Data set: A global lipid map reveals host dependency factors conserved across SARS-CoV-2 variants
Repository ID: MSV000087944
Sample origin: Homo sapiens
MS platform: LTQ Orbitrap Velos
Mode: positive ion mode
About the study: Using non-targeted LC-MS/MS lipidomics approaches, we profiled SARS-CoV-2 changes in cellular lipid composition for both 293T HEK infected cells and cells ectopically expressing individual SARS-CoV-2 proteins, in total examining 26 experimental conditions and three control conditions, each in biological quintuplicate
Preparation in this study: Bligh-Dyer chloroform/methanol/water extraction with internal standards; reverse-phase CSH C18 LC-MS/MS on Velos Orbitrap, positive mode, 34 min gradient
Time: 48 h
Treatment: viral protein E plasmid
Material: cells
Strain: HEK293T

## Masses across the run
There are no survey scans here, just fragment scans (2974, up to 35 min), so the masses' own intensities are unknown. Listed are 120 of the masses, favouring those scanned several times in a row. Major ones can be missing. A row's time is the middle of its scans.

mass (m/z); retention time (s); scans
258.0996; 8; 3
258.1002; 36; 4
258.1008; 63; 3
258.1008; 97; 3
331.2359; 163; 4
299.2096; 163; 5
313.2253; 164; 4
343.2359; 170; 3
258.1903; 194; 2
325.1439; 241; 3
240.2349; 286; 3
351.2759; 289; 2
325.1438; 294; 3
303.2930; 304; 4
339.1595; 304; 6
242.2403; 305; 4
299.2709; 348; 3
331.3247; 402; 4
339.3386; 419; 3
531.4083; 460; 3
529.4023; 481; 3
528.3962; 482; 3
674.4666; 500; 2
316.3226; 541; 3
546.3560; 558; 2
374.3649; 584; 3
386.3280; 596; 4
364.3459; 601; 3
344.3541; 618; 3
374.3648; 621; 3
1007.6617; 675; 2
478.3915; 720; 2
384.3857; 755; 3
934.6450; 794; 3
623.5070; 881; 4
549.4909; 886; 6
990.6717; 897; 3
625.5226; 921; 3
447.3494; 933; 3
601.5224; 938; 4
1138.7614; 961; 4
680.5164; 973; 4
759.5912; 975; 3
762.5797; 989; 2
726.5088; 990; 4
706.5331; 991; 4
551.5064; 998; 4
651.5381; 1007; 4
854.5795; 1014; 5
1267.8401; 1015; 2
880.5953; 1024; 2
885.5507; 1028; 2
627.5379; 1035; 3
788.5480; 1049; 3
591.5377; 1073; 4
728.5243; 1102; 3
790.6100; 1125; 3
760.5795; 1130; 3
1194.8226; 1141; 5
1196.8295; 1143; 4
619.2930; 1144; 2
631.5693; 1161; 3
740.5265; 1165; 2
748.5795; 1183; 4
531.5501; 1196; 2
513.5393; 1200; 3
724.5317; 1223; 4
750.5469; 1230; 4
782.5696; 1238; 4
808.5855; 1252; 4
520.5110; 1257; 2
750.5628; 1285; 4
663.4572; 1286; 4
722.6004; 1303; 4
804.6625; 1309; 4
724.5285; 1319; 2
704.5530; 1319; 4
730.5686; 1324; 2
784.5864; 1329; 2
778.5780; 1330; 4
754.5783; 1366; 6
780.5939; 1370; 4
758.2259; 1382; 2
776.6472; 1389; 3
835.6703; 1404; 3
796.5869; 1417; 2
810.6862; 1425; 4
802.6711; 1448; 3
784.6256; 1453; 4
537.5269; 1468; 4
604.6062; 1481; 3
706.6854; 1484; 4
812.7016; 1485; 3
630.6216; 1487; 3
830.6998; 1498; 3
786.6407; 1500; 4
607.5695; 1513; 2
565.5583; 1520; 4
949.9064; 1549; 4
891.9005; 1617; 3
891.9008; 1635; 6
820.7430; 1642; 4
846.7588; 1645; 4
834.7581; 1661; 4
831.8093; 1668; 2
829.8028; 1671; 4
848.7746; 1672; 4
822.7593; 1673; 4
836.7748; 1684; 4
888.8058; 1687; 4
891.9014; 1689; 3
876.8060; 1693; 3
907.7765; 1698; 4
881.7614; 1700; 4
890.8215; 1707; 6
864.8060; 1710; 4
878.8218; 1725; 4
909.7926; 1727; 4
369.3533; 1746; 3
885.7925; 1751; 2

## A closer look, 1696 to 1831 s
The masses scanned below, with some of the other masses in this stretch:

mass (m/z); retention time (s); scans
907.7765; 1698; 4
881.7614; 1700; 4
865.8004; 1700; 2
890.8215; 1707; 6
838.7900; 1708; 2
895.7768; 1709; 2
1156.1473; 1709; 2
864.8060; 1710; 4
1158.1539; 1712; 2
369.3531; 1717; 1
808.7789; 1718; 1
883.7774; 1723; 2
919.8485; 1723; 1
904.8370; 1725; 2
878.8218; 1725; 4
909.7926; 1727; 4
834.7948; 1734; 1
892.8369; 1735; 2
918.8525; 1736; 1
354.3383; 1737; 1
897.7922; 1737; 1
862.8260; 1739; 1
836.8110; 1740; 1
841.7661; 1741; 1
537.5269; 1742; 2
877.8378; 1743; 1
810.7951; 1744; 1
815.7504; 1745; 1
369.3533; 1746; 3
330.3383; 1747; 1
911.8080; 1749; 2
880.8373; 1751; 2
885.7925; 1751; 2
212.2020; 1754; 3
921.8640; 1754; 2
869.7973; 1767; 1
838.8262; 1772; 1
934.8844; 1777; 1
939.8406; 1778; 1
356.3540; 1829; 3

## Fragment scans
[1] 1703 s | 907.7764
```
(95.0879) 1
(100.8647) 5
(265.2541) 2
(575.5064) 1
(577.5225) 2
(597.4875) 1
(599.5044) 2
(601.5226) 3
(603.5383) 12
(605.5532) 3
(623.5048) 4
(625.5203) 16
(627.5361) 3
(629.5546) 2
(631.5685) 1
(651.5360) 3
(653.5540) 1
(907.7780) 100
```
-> C57H104NaO6+; most likely C57H104O6 as [M+Na]+. No structure assigned. Class: Glycerolipids.
Peak assignments:
m/z 265.2541 C18H33O+
m/z 577.5225 C37H69O4+
m/z 597.4875 C37H66NaO4+
m/z 599.5044 C37H68NaO4+
m/z 601.5226 C39H69O4+
m/z 603.5383 C39H71O4+
m/z 623.5048 C39H68NaO4+
m/z 625.5203 C39H70NaO4+
m/z 627.5361 C39H72NaO4+
m/z 629.5546 C41H73O4+
m/z 651.5360 C41H72NaO4+
m/z 907.7780 precursor

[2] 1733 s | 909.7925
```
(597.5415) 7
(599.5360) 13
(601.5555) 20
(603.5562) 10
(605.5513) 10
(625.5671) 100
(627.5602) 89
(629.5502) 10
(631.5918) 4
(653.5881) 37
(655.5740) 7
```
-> The ion is C57H106NaO6+. This scan alone may not settle the call.
Peak assignments:
m/z 601.5555 C38H74NaO3+
m/z 605.5513 C37H74NaO4+
m/z 627.5602 C38H75O6+
m/z 629.5502 C39H74NaO4+
m/z 653.5881 C42H78NaO3+

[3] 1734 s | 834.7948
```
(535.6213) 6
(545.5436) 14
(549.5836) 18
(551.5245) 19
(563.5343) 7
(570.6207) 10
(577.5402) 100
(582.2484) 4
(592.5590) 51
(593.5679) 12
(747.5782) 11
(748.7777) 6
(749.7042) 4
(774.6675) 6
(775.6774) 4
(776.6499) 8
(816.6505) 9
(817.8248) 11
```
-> Ion formula probably C53H104NO5+. This scan alone may not settle the call.

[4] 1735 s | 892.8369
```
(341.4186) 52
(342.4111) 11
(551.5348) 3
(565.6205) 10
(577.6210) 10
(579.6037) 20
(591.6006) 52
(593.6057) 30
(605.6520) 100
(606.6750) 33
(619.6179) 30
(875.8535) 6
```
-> Ion formula probably C56H110NO6+.

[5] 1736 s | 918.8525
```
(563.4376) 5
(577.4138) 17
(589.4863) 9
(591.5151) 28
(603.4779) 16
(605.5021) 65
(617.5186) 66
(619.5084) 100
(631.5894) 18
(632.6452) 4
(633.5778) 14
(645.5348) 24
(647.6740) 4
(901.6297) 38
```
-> Ion formula probably C58H112NO6+. Much of the strong signal is not assigned to this ion.

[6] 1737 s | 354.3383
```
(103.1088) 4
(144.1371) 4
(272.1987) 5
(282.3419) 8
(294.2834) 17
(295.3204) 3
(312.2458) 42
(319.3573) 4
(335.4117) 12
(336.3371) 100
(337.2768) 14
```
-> The ion is C22H44NO2+. This scan alone may not settle the call. Much of the strong signal is not assigned to this ion.

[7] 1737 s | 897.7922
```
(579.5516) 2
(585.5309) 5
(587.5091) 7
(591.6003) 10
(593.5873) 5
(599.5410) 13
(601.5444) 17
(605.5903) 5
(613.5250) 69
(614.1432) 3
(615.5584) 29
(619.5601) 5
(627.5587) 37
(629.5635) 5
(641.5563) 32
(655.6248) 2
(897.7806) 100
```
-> Ion formula probably C56H106NaO6+. This ion alone may not settle the call.

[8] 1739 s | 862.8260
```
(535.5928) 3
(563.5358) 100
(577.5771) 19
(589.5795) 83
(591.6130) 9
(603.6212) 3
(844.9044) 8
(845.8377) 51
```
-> Ion formula probably C55H108NO5+. This scan alone may not settle the call.

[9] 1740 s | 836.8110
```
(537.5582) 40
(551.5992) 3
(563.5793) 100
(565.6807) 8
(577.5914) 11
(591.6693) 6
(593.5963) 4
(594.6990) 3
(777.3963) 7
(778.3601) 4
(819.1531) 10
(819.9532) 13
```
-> Ion formula probably C53H106NO5+.
Peak assignments:
m/z 563.5793 C38H75O2+

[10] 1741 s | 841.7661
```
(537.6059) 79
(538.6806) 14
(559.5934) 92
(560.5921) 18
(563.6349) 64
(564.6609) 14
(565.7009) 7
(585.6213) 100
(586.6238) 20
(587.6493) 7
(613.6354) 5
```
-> Ion formula probably C53H102NaO5+. This ion alone may not settle the call.

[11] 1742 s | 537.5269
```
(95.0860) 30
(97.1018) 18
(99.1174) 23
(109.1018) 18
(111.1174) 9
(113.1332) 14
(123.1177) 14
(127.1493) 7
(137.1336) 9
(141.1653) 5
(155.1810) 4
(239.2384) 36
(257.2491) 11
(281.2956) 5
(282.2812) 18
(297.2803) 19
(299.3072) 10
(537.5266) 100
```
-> Candidate ion formulas, none certain: C35H69O3+ 0.79. If right, neutral C35H68O3, [M+H]+. Under C35H69O3+: peaks explained: 297.2803 C19H37O2+, 257.2491 C16H33O2+, 239.2384 C16H31O+, 155.1810 C11H23+, 141.1653 C10H21+, 137.1336 C10H17+, 127.1493 C9H19+, 123.1177 C9H15+, 113.1332 C8H17+, 111.1174 C8H15+, 109.1018 C8H13+, 99.1174 C7H15+, 97.1018 C7H13+, 95.0860 C7H11+.

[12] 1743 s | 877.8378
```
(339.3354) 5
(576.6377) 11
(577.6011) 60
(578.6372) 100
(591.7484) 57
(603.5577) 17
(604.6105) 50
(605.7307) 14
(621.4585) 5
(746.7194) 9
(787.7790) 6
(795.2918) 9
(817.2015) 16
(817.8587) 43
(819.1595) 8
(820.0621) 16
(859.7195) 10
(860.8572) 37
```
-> Ion formula probably C55H109N2O5+. This ion alone may not settle the call.

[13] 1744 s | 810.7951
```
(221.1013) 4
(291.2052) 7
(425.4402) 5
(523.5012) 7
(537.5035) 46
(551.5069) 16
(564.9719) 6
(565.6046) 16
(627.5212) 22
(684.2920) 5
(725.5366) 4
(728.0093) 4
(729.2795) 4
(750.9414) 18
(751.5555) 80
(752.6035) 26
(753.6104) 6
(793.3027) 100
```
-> Ion formula probably C51H104NO5+. Much of the strong signal is not assigned to this ion.

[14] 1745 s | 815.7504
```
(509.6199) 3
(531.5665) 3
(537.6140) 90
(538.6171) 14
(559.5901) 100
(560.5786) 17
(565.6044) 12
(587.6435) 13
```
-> Ion formula probably C51H100NaO5+. This ion alone may not settle the call.

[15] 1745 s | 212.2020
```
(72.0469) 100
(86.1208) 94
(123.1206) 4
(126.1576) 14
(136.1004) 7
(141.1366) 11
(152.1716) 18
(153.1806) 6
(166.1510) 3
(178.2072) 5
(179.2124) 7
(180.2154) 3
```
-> Ion formula probably C13H26NO+. Much of the strong signal is not assigned to this ion.

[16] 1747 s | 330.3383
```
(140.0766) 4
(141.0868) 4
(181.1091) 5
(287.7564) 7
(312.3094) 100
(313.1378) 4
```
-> Ion formula probably C20H44NO2+. Much of the strong signal is not assigned to this ion.

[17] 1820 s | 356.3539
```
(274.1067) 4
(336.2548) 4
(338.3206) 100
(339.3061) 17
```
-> The ion is C22H46NO2+.

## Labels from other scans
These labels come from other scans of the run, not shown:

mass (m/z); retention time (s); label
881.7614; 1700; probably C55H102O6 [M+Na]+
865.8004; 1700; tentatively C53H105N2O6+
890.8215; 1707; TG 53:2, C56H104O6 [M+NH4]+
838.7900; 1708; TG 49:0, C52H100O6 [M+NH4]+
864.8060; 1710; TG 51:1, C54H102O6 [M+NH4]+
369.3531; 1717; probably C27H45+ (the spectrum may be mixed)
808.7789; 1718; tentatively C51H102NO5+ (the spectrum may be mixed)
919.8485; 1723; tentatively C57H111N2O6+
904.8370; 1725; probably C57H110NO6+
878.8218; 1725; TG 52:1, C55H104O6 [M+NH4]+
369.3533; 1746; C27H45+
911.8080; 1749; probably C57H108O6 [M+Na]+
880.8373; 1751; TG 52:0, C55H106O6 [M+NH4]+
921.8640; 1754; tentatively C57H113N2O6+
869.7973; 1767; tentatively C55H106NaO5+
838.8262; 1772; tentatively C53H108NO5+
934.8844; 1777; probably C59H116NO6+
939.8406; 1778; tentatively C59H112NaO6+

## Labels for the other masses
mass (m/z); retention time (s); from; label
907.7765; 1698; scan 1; probably C57H104O6 [M+Na]+
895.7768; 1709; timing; probably [M+Na]+ of the molecule that gives 890.8215 (TG 53:2)
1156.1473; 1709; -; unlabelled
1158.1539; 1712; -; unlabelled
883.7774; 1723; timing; probably [M+Na]+ of the molecule that gives 878.8218 (TG 52:1)
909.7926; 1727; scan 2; probably C57H106NaO6+
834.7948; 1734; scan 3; tentatively C53H104NO5+
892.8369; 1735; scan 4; tentatively C56H110NO6+
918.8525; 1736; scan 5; tentatively C58H112NO6+ (the spectrum may be mixed)
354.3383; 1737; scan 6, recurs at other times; probably C22H44NO2+ (the spectrum may be mixed) (perhaps background, or a peak's tail)
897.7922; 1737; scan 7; tentatively C56H106NaO6+
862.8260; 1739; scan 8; tentatively C55H108NO5+
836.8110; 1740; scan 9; tentatively C53H106NO5+
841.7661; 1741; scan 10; tentatively C53H102NaO5+
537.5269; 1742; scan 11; unlabelled
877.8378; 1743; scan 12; tentatively C55H109N2O5+
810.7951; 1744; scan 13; tentatively C51H104NO5+ (the spectrum may be mixed)
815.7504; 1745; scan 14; tentatively C51H100NaO5+
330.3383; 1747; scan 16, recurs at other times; tentatively C20H44NO2+ (the spectrum may be mixed) (perhaps background, or a peak's tail)
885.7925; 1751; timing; probably [M+Na]+ of the molecule that gives 880.8373 (TG 52:0)
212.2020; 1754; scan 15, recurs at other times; tentatively C13H26NO+ (the spectrum may be mixed) (perhaps background, or a peak's tail)
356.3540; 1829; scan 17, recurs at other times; C22H46NO2+ (perhaps background, or a peak's tail)

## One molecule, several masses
- At 1707 s, 2 masses probably come from one molecule, TG 53:2 (C56H104O6): 890.8215 [M+NH4]+ and 895.7768 [M+Na]+.
- At 1725 s, 2 masses probably come from one molecule, TG 52:1 (C55H104O6): 878.8218 [M+NH4]+ and 883.7774 [M+Na]+.
- At 1751 s, 2 masses probably come from one molecule, TG 52:0 (C55H106O6): 880.8373 [M+NH4]+ and 885.7925 [M+Na]+.